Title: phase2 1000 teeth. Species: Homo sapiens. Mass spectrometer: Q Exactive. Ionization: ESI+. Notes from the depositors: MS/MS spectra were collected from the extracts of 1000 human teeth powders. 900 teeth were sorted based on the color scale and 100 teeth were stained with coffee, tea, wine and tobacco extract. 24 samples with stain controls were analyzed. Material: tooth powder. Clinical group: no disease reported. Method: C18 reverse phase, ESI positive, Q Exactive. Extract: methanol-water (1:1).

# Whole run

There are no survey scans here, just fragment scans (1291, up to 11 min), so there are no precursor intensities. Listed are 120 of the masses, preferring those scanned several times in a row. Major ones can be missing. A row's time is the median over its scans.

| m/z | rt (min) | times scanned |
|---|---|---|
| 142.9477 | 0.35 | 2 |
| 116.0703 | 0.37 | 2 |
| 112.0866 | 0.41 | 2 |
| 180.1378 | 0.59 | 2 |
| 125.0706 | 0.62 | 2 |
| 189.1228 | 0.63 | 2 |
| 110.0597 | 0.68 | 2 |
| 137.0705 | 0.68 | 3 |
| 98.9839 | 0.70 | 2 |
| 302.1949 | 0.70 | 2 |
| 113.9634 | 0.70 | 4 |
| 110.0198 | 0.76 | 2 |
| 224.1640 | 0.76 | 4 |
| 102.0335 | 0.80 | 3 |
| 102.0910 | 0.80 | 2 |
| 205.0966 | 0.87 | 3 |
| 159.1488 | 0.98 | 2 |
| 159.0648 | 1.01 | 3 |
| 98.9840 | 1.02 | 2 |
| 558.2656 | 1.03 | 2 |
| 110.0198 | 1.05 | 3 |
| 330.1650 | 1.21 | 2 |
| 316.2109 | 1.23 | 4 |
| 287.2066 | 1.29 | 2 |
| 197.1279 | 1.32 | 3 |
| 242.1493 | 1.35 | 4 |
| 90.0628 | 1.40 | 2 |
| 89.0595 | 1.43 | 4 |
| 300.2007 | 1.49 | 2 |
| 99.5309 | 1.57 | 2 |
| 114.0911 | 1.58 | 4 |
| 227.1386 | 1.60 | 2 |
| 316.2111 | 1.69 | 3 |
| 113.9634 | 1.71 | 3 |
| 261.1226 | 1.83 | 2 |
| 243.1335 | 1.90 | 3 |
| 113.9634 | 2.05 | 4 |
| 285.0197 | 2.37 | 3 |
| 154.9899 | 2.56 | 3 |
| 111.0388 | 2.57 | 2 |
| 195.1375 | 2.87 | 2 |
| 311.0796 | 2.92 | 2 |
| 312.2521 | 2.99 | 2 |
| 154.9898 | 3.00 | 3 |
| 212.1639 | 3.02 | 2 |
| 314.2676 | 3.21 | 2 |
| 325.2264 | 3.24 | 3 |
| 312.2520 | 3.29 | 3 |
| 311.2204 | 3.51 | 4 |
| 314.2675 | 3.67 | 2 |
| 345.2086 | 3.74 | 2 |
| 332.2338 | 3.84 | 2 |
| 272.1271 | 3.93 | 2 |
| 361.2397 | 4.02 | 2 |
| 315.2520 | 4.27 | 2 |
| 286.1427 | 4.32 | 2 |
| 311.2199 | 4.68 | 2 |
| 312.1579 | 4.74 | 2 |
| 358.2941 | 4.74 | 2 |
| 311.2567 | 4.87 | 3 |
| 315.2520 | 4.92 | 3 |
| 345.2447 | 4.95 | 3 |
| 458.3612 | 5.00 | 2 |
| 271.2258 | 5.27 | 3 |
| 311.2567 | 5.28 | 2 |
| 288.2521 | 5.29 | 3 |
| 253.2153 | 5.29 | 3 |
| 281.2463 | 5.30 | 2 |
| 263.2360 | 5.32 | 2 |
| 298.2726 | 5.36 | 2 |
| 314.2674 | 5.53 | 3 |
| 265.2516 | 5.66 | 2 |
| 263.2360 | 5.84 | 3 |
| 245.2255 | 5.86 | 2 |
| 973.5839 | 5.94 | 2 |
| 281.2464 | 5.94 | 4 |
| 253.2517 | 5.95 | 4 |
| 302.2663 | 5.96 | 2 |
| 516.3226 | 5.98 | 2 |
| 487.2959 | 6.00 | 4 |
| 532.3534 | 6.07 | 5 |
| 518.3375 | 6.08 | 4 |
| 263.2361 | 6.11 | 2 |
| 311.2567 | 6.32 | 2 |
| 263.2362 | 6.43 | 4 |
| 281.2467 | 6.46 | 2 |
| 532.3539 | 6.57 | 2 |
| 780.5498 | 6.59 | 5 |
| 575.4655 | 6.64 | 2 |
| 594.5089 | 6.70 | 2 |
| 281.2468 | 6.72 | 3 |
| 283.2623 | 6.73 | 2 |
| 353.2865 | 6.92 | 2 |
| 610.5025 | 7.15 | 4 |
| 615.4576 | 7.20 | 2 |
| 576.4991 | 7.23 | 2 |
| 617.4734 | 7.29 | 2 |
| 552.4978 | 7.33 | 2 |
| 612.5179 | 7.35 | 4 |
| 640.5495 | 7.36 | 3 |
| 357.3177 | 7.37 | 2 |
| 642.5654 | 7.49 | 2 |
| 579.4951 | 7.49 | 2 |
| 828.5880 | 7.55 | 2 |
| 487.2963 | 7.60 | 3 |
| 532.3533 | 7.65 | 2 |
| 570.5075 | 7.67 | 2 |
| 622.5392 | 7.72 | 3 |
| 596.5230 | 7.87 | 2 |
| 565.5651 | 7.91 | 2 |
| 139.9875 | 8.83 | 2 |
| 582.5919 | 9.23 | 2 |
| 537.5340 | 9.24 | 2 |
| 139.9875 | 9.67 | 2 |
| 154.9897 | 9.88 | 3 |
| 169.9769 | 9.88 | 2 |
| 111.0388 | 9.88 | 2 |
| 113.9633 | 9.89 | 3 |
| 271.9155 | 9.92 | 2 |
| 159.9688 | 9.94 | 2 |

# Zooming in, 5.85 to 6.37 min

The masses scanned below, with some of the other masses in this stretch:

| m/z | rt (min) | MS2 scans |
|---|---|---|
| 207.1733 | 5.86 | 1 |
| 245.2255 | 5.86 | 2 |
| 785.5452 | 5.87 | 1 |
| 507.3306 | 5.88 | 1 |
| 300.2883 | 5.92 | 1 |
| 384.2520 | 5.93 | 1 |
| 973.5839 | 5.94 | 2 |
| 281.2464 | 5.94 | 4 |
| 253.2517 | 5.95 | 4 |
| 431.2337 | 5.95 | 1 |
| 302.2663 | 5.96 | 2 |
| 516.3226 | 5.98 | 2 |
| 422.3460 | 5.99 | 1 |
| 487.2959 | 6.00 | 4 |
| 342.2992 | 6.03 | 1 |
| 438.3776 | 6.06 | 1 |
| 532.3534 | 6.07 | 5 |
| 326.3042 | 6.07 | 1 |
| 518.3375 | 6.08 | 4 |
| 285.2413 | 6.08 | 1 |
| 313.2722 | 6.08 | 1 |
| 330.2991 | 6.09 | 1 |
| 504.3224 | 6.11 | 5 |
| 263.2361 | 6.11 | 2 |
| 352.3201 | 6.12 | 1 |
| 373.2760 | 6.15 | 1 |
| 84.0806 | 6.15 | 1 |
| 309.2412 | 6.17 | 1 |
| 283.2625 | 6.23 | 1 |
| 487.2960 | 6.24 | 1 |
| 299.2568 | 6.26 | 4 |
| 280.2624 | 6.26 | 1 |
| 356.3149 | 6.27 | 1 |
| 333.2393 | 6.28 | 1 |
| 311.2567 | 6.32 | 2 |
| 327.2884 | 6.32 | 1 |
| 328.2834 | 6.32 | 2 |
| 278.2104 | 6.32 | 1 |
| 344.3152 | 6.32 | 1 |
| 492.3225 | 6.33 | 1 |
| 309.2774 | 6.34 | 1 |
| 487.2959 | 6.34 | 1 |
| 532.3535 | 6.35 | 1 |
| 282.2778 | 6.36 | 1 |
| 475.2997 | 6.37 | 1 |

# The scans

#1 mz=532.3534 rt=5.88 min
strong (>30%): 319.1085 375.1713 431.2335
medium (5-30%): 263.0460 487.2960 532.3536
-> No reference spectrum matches. Tentative formulas, best first: C31H51NO4P+ 0.38. Losses from the precursor: C2H7N to 487.2960.

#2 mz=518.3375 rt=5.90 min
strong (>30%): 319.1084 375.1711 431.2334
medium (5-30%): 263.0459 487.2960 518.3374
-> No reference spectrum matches. Tentative formulas, best first: C30H49NO4P+ 0.42. Losses from the precursor: CH5N to 487.2960.

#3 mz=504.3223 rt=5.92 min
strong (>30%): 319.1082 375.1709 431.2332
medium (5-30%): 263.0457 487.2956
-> Tentatively CC(C)(C)c1cc2c(c(C(C)(C)C)c1)OP(=O)(O)Oc1c(cc(C(C)(C)C)cc1C(C)(C)C)C2 (C29H43O4P, [M+NH4]+).
Candidates for C29H43O4P [M+NH4]+, with the chance of each:
- CC(C)(C)c1cc2c(c(C(C)(C)C)c1)OP(=O)(O)Oc1c(cc(C(C)(C)C)cc1C(C)(C)C)C2, p=63%
- none of these, p=37%
Peak formulas, by exact mass:
- 263.0457 = C13H12O4P+
- 319.1082 = C17H20O4P+
- 375.1709 = C21H28O4P+
- 431.2332 = C25H36O4P+ (loss of C4H11N)
- 487.2956 = C29H44O4P+ (loss of NH3)

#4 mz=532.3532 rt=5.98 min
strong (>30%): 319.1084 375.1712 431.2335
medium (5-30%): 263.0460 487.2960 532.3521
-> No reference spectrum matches. Tentative formulas, best first: C31H51NO4P+ 0.41. Losses from the precursor: C2H7N to 487.2960.

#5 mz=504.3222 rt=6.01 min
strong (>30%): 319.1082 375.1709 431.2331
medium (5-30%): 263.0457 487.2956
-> Tentatively CC(C)(C)c1cc2c(c(C(C)(C)C)c1)OP(=O)(O)Oc1c(cc(C(C)(C)C)cc1C(C)(C)C)C2 (C29H43O4P, [M+NH4]+).
Candidates for C29H43O4P [M+NH4]+, with the chance of each:
- CC(C)(C)c1cc2c(c(C(C)(C)C)c1)OP(=O)(O)Oc1c(cc(C(C)(C)C)cc1C(C)(C)C)C2, p=63%
- none of these, p=37%
Peak formulas, by exact mass:
- 263.0457 = C13H12O4P+
- 319.1082 = C17H20O4P+
- 375.1709 = C21H28O4P+
- 431.2331 = C25H36O4P+ (loss of C4H11N)
- 487.2956 = C29H44O4P+ (loss of NH3)

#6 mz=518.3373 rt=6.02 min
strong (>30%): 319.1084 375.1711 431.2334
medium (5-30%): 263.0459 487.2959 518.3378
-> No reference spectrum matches. Tentative formulas, best first: C30H49NO4P+ 0.44. Losses from the precursor: CH5N to 487.2959.

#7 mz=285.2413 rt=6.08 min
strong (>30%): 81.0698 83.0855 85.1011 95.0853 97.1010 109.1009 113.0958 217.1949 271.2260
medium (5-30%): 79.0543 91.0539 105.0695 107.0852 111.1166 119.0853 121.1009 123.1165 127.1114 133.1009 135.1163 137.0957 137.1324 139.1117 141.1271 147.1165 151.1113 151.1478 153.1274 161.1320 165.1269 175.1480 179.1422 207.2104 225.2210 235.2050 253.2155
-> C17H33O3+; most likely C17H32O3 as [M+H]+. No structure assigned.
Candidates for C17H32O3 [M+H]+, with the chance of each:
- methyl 12-oxohexadecanoate, CCCCC(=O)CCCCCCCCCCC(=O)OC, p=10%
- methyl 11-oxohexadecanoate, CCCCCC(=O)CCCCCCCCCC(=O)OC, p=3%
- none of these, p=87%
Peak formulas, by exact mass:
- 79.0543 = C6H7+
- 81.0698 = C6H9+
- 83.0855 = C6H11+
- 85.1011 = C6H13+
- 91.0539 = C7H7+
- 95.0853 = C7H11+
- 97.1010 = C7H13+
- 105.0695 = C8H9+
- 107.0852 = C8H11+
- 109.1009 = C8H13+
- 111.1166 = C8H15+
- 113.0958 = C7H13O+
- 119.0853 = C9H11+
- 127.1114 = C8H15O+
- 133.1009 = C10H13+
- 135.1163 = C10H15+
- 137.0957 = C9H13O+
- 137.1324 = C10H17+
- 139.1117 = C9H15O+
- 141.1271 = C9H17O+
- 147.1165 = C11H15+
- 151.1113 = C10H15O+
- 151.1478 = C11H19+
- 153.1274 = C10H17O+
- 207.2104 = C15H27+ (loss of C2H6O3)
- 217.1949 = C16H25+
- 225.2210 = C15H29O+ (loss of C2H4O2)
- 235.2050 = C16H27O+
- 253.2155 = C16H29O2+ (loss of CH4O)
- 271.2260 = C16H31O3+ (loss of CH2)

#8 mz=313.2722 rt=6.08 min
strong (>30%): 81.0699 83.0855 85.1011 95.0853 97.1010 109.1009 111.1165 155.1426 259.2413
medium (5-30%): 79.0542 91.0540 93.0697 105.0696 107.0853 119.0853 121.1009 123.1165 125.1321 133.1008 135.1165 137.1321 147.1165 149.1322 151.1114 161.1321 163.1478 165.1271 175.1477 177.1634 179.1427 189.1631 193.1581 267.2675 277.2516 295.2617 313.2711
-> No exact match. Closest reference: FA 18:1;O2 ([M+H-H2O]+ 297.2424), shifted by +16.0313 (+CH4). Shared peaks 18, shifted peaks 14. Ion formula C19H37O3+. Treat the relationship as a lead only.
Peak formulas, by exact mass:
- 79.0542 = C6H7+
- 81.0699 = C6H9+
- 83.0855 = C6H11+
- 85.1011 = C6H13+
- 91.0540 = C7H7+
- 93.0697 = C7H9+
- 95.0853 = C7H11+
- 97.1010 = C7H13+
- 105.0696 = C8H9+
- 107.0853 = C8H11+
- 109.1009 = C8H13+
- 111.1165 = C8H15+
- 119.0853 = C9H11+
- 125.1321 = C9H17+
- 133.1008 = C10H13+
- 135.1165 = C10H15+
- 137.1321 = C10H17+
- 147.1165 = C11H15+
- 149.1322 = C11H17+
- 151.1114 = C10H15O+
- 155.1426 = C10H19O+
- 161.1321 = C12H17+
- 163.1478 = C12H19+
- 277.2516 = C19H33O+ (loss of 2 H2O)
- 295.2617 = C19H35O2+ (loss of H2O)
- 313.2711 = C19H37O3+ precursor

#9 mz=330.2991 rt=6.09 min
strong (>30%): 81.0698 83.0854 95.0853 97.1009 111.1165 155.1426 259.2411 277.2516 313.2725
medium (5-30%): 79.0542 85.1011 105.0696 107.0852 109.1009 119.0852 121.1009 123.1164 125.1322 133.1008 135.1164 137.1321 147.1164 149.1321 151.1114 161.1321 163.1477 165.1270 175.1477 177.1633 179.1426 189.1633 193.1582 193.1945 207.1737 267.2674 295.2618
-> The ion is C19H40NO3+.
Peak formulas, by exact mass:
- 79.0542 = C6H7+
- 81.0698 = C6H9+
- 83.0854 = C6H11+
- 85.1011 = C6H13+
- 95.0853 = C7H11+
- 97.1009 = C7H13+
- 105.0696 = C8H9+
- 107.0852 = C8H11+
- 109.1009 = C8H13+
- 111.1165 = C8H15+
- 119.0852 = C9H11+
- 125.1322 = C9H17+
- 133.1008 = C10H13+
- 135.1164 = C10H15+
- 137.1321 = C10H17+
- 147.1164 = C11H15+
- 149.1321 = C11H17+
- 151.1114 = C10H15O+
- 155.1426 = C10H19O+
- 161.1321 = C12H17+
- 163.1477 = C12H19+
- 165.1270 = C11H17O+
- 175.1477 = C13H19+
- 177.1633 = C13H21+
- 179.1426 = C12H19O+
- 259.2411 = C19H31+
- 267.2674 = C18H35O+ (loss of CH5NO2)
- 277.2516 = C19H33O+ (loss of 2 H2O + NH3)
- 295.2618 = C19H35O2+ (loss of H2O + NH3)
- 313.2725 = C19H37O3+ (loss of NH3)

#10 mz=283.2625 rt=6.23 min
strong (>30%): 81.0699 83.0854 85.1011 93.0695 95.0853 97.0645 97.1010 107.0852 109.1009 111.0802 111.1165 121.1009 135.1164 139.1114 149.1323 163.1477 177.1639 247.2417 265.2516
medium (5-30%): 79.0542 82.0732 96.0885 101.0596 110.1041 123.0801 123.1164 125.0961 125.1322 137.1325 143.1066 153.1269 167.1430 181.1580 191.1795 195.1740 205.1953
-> The ion is C18H35O2+.
Peak formulas, by exact mass:
- 79.0542 = C6H7+
- 81.0699 = C6H9+
- 83.0854 = C6H11+
- 85.1011 = C6H13+
- 93.0695 = C7H9+
- 95.0853 = C7H11+
- 97.0645 = C6H9O+
- 97.1010 = C7H13+
- 101.0596 = C5H9O2+
- 107.0852 = C8H11+
- 109.1009 = C8H13+
- 111.0802 = C7H11O+
- 111.1165 = C8H15+
- 123.0801 = C8H11O+
- 125.0961 = C8H13O+
- 125.1322 = C9H17+
- 135.1164 = C10H15+
- 137.1325 = C10H17+
- 139.1114 = C9H15O+
- 143.1066 = C8H15O2+
- 149.1323 = C11H17+
- 153.1269 = C10H17O+
- 167.1430 = C11H19O+
- 181.1580 = C12H21O+
- 195.1740 = C13H23O+ (loss of C5H12O)
- 205.1953 = C15H25+
- 247.2417 = C18H31+ (loss of 2 H2O)
- 265.2516 = C18H33O+ (loss of H2O)

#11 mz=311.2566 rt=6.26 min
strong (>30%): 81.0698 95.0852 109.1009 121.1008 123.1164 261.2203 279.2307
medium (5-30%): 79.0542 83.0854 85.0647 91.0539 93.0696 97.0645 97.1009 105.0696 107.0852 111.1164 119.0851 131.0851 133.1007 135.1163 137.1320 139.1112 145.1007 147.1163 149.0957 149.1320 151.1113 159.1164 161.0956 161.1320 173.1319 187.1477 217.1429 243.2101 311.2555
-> The ion is C19H35O3+. Class: Fatty Acyls.
Peak formulas, by exact mass:
- 79.0542 = C6H7+
- 81.0698 = C6H9+
- 83.0854 = C6H11+
- 85.0647 = C5H9O+
- 91.0539 = C7H7+
- 93.0696 = C7H9+
- 95.0852 = C7H11+
- 97.0645 = C6H9O+
- 97.1009 = C7H13+
- 105.0696 = C8H9+
- 107.0852 = C8H11+
- 109.1009 = C8H13+
- 111.1164 = C8H15+
- 119.0851 = C9H11+
- 131.0851 = C10H11+
- 133.1007 = C10H13+
- 135.1163 = C10H15+
- 137.1320 = C10H17+
- 139.1112 = C9H15O+
- 145.1007 = C11H13+
- 147.1163 = C11H15+
- 149.0957 = C10H13O+
- 149.1320 = C11H17+
- 151.1113 = C10H15O+
- 159.1164 = C12H15+
- 161.0956 = C11H13O+
- 161.1320 = C12H17+
- 243.2101 = C18H27+
- 261.2203 = C18H29O+
- 279.2307 = C18H31O2+ (loss of CH4O)
- 311.2555 = C19H35O3+ precursor

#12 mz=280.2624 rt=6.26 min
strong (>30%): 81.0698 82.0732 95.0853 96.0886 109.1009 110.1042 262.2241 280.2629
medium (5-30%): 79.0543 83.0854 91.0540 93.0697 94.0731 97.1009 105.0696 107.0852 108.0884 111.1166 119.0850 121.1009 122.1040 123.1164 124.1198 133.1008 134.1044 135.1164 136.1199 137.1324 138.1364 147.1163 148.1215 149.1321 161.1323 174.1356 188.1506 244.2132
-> The ion is C18H34NO+.
Peak formulas, by exact mass:
- 79.0543 = C6H7+
- 81.0698 = C6H9+
- 83.0854 = C6H11+
- 91.0540 = C7H7+
- 93.0697 = C7H9+
- 95.0853 = C7H11+
- 97.1009 = C7H13+
- 105.0696 = C8H9+
- 107.0852 = C8H11+
- 109.1009 = C8H13+
- 111.1166 = C8H15+
- 119.0850 = C9H11+
- 133.1008 = C10H13+
- 135.1164 = C10H15+
- 137.1324 = C10H17+
- 147.1163 = C11H15+
- 149.1321 = C11H17+
- 280.2629 = C18H34NO+ precursor

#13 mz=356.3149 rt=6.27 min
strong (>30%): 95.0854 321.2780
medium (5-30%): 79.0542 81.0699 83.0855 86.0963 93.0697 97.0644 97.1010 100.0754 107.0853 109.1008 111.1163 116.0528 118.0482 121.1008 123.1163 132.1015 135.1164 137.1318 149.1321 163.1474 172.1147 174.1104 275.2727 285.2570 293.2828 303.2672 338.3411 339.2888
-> The ion is C21H42NO3+.
Peak formulas, by exact mass:
- 79.0542 = C6H7+
- 81.0699 = C6H9+
- 83.0855 = C6H11+
- 93.0697 = C7H9+
- 95.0854 = C7H11+
- 97.0644 = C6H9O+
- 97.1010 = C7H13+
- 107.0853 = C8H11+
- 109.1008 = C8H13+
- 111.1163 = C8H15+
- 135.1164 = C10H15+
- 137.1318 = C10H17+
- 149.1321 = C11H17+
- 163.1474 = C12H19+
- 275.2727 = C20H35+
- 285.2570 = C21H33+
- 293.2828 = C20H37O+ (loss of CH5NO2)
- 303.2672 = C21H35O+ (loss of 2 H2O + NH3)
- 321.2780 = C21H37O2+ (loss of H2O + NH3)
- 339.2888 = C21H39O3+ (loss of NH3)

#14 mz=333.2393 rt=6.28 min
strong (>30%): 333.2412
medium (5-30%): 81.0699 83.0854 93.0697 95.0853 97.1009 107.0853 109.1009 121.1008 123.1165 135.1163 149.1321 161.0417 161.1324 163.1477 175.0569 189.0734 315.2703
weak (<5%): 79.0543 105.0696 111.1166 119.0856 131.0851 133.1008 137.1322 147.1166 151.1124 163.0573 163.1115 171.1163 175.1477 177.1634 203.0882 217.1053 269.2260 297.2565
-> A weak lead: FA 18:2;O methyl ester, C19H34O3, [M+Na]+. This ion alone may not settle the call.
Peak formulas, by exact mass:
- 79.0543 = C6H7+
- 81.0699 = C6H9+
- 83.0854 = C6H11+
- 93.0697 = C7H9+
- 95.0853 = C7H11+
- 97.1009 = C7H13+
- 105.0696 = C8H9+
- 107.0853 = C8H11+
- 109.1009 = C8H13+
- 111.1166 = C8H15+
- 119.0856 = C9H11+
- 131.0851 = C10H11+
- 133.1008 = C10H13+
- 135.1163 = C10H15+
- 137.1322 = C10H17+
- 147.1166 = C11H15+
- 149.1321 = C11H17+
- 151.1124 = C10H15O+
- 161.1324 = C12H17+
- 163.1115 = C11H15O+
- 163.1477 = C12H19+
- 171.1163 = C13H15+
- 175.1477 = C13H19+
- 177.1634 = C13H21+
- 333.2412 = C19H34NaO3+ precursor

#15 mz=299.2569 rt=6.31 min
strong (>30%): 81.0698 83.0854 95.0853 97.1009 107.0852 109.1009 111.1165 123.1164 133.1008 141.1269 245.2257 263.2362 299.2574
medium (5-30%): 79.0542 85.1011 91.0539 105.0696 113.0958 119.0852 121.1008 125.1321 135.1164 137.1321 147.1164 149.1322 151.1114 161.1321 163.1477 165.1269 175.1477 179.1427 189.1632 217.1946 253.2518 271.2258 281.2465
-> The ion is C18H35O3+.
Peak formulas, by exact mass:
- 79.0542 = C6H7+
- 81.0698 = C6H9+
- 83.0854 = C6H11+
- 85.1011 = C6H13+
- 91.0539 = C7H7+
- 95.0853 = C7H11+
- 97.1009 = C7H13+
- 105.0696 = C8H9+
- 107.0852 = C8H11+
- 109.1009 = C8H13+
- 111.1165 = C8H15+
- 113.0958 = C7H13O+
- 119.0852 = C9H11+
- 125.1321 = C9H17+
- 133.1008 = C10H13+
- 135.1164 = C10H15+
- 137.1321 = C10H17+
- 141.1269 = C9H17O+
- 147.1164 = C11H15+
- 149.1322 = C11H17+
- 151.1114 = C10H15O+
- 161.1321 = C12H17+
- 163.1477 = C12H19+
- 217.1946 = C16H25+
- 245.2257 = C18H29+ (loss of 3 H2O)
- 253.2518 = C17H33O+ (loss of CH2O2)
- 263.2362 = C18H31O+ (loss of 2 H2O)
- 271.2258 = C16H31O3+ (loss of C2H4)
- 281.2465 = C18H33O2+ (loss of H2O)
- 299.2574 = C18H35O3+ precursor

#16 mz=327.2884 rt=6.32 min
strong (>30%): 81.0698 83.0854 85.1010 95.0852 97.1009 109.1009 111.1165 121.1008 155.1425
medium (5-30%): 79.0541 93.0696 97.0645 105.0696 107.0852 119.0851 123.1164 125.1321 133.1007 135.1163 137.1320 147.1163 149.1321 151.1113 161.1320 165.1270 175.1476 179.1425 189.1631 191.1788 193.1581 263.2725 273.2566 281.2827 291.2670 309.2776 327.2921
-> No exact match. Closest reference: FA 20:2 ([M+H]+ 309.2788), shifted by +18.0106 (+H2O). (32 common, 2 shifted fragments) Ion formula C20H39O3+. Most simply water added: a hydrated form, or a less dehydrated ion of the same compound, position undetermined. The formula is firmer than the structure.
Peak formulas, by exact mass:
- 79.0541 = C6H7+
- 81.0698 = C6H9+
- 83.0854 = C6H11+
- 85.1010 = C6H13+
- 93.0696 = C7H9+
- 95.0852 = C7H11+
- 97.0645 = C6H9O+
- 97.1009 = C7H13+
- 105.0696 = C8H9+
- 107.0852 = C8H11+
- 109.1009 = C8H13+
- 111.1165 = C8H15+
- 119.0851 = C9H11+
- 133.1007 = C10H13+
- 135.1163 = C10H15+
- 137.1320 = C10H17+
- 147.1163 = C11H15+
- 149.1321 = C11H17+
- 151.1113 = C10H15O+
- 155.1425 = C10H19O+
- 161.1320 = C12H17+
- 165.1270 = C11H17O+
- 175.1476 = C13H19+
- 179.1425 = C12H19O+
- 273.2566 = C20H33+ (loss of 3 H2O)
- 291.2670 = C20H35O+ (loss of 2 H2O)
- 309.2776 = C20H37O2+ (loss of H2O)
- 327.2921 = C20H39O3+ precursor

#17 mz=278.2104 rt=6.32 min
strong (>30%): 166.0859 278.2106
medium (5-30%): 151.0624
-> 2-Ethylhexyl 4-(dimethylamino)benzoate, CCCCC(CC)COC(=O)c1ccc(N(C)C)cc1; C17H27NO2, [M+H]+. No standard was run. Class: Benzene and substituted derivatives.
Candidates for C17H27NO2 [M+H]+, with the chance of each:
- 2-Ethylhexyl 4-(dimethylamino)benzoate, CCCCC(CC)COC(=O)c1ccc(N(C)C)cc1, p=93%
- none of these, p=7%
Peak formulas, by exact mass:
- 151.0624 = C8H9NO2+•
- 166.0859 = C9H12NO2+
- 278.2106 = C17H28NO2+ precursor

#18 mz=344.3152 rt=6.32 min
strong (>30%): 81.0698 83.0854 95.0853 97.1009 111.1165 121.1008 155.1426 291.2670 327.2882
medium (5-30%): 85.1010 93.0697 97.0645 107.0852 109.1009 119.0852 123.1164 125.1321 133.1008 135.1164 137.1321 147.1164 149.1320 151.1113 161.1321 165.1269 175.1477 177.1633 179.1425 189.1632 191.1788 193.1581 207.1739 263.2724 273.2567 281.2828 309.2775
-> The ion is C20H42NO3+.
Peak formulas, by exact mass:
- 81.0698 = C6H9+
- 83.0854 = C6H11+
- 85.1010 = C6H13+
- 93.0697 = C7H9+
- 95.0853 = C7H11+
- 97.0645 = C6H9O+
- 97.1009 = C7H13+
- 107.0852 = C8H11+
- 109.1009 = C8H13+
- 111.1165 = C8H15+
- 119.0852 = C9H11+
- 125.1321 = C9H17+
- 133.1008 = C10H13+
- 135.1164 = C10H15+
- 137.1321 = C10H17+
- 147.1164 = C11H15+
- 149.1320 = C11H17+
- 151.1113 = C10H15O+
- 155.1426 = C10H19O+
- 161.1321 = C12H17+
- 165.1269 = C11H17O+
- 175.1477 = C13H19+
- 177.1633 = C13H21+
- 179.1425 = C12H19O+
- 189.1632 = C14H21+
- 263.2724 = C19H35+
- 273.2567 = C20H33+
- 281.2828 = C19H37O+ (loss of CH5NO2)
- 291.2670 = C20H35O+ (loss of 2 H2O + NH3)
- 309.2775 = C20H37O2+ (loss of H2O + NH3)
- 327.2882 = C20H39O3+ (loss of NH3)

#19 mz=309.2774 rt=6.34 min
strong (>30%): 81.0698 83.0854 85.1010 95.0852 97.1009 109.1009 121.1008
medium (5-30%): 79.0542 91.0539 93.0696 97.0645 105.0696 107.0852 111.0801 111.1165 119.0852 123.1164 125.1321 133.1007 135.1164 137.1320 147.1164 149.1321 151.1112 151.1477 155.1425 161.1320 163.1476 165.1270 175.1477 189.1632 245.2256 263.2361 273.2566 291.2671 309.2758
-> The ion is C20H37O2+.
Peak formulas, by exact mass:
- 79.0542 = C6H7+
- 81.0698 = C6H9+
- 83.0854 = C6H11+
- 85.1010 = C6H13+
- 91.0539 = C7H7+
- 93.0696 = C7H9+
- 95.0852 = C7H11+
- 97.0645 = C6H9O+
- 97.1009 = C7H13+
- 105.0696 = C8H9+
- 107.0852 = C8H11+
- 109.1009 = C8H13+
- 111.0801 = C7H11O+
- 111.1165 = C8H15+
- 119.0852 = C9H11+
- 125.1321 = C9H17+
- 133.1007 = C10H13+
- 135.1164 = C10H15+
- 137.1320 = C10H17+
- 147.1164 = C11H15+
- 149.1321 = C11H17+
- 151.1112 = C10H15O+
- 151.1477 = C11H19+
- 155.1425 = C10H19O+
- 161.1320 = C12H17+
- 163.1476 = C12H19+
- 165.1270 = C11H17O+
- 245.2256 = C18H29+
- 263.2361 = C18H31O+ (loss of C2H6O)
- 273.2566 = C20H33+ (loss of 2 H2O)
- 291.2671 = C20H35O+ (loss of H2O)
- 309.2758 = C20H37O2+ precursor

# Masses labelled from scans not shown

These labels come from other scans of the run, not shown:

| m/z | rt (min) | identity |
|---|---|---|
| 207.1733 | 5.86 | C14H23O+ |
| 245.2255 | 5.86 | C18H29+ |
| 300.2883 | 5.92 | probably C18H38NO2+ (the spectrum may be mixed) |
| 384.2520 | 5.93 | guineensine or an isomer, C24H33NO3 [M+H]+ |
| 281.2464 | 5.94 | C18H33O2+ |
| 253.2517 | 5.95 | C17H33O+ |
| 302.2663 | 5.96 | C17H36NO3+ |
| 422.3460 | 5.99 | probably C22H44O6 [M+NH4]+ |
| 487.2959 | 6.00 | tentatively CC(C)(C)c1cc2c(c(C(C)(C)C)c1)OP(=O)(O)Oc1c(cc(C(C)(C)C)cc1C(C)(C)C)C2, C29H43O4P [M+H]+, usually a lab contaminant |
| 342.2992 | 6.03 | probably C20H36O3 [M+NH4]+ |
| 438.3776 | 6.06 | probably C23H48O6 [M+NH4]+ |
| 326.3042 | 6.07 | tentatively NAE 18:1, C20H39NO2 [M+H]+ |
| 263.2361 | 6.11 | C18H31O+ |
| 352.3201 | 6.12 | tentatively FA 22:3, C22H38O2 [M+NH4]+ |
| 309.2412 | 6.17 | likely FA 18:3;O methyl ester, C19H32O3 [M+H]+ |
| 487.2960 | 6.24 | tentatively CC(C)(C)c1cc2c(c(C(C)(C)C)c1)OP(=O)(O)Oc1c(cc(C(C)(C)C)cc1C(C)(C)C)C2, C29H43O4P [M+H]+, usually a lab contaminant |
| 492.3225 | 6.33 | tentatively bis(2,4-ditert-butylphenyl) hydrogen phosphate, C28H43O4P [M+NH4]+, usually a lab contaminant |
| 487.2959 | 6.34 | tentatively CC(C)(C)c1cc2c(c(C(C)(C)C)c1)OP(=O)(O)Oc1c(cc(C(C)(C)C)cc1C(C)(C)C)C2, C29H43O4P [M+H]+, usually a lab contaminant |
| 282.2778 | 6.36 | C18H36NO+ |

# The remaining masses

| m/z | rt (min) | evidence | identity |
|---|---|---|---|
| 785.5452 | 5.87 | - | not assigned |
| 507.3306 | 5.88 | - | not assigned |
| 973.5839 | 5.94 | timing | probably [2M+H]+ of the molecule that gives 487.2959 (C29H43O4P), usually a lab contaminant |
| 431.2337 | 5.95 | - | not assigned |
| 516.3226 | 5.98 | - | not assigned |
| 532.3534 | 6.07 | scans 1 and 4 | not assigned |
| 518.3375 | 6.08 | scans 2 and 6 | not assigned |
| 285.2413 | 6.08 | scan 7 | probably C17H32O3 [M+H]+ |
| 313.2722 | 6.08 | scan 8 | C19H37O3+ |
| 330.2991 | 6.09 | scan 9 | C19H40NO3+ |
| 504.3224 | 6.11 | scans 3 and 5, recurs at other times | tentatively CC(C)(C)c1cc2c(c(C(C)(C)C)c1)OP(=O)(O)Oc1c(cc(C(C)(C)C)cc1C(C)(C)C)C2, C29H43O4P [M+NH4]+, usually a lab contaminant (perhaps background, or a peak's tail) |
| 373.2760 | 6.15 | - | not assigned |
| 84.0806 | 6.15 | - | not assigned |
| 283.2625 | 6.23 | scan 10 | C18H35O2+ |
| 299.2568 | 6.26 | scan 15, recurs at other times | C18H35O3+ (perhaps background, or a peak's tail) |
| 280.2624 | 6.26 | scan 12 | C18H34NO+ |
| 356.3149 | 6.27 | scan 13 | C21H42NO3+ |
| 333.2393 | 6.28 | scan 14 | tentatively FA 18:2;O methyl ester, C19H34O3 [M+Na]+ |
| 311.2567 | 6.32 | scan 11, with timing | probably [M+H]+ of the molecule that gives 333.2393 (tentatively FA 18:2;O methyl ester) |
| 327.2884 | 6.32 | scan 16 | C20H39O3+ |
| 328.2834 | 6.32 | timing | probably [M+NH4]+ of the molecule that gives 333.2393 (tentatively FA 18:2;O methyl ester) |
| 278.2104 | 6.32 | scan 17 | 2-Ethylhexyl 4-(dimethylamino)benzoate, C17H27NO2 [M+H]+ |
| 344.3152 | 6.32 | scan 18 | C20H42NO3+ |
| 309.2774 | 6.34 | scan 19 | C20H37O2+ |
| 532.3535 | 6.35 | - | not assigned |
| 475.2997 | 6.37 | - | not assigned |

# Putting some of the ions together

- At 6.00 min, 2 masses probably come from one molecule, tentatively CC(C)(C)c1cc2c(c(C(C)(C)C)c1)OP(=O)(O)Oc1c(cc(C(C)(C)C)cc1C(C)(C)C)C2 (C29H43O4P), usually a lab contaminant: 487.2959 [M+H]+ and 973.5839 [2M+H]+.
- At 6.28 min, 3 masses probably come from one molecule, tentatively FA 18:2;O methyl ester (C19H34O3): 333.2393 [M+Na]+, 311.2567 [M+H]+ and 328.2834 [M+NH4]+.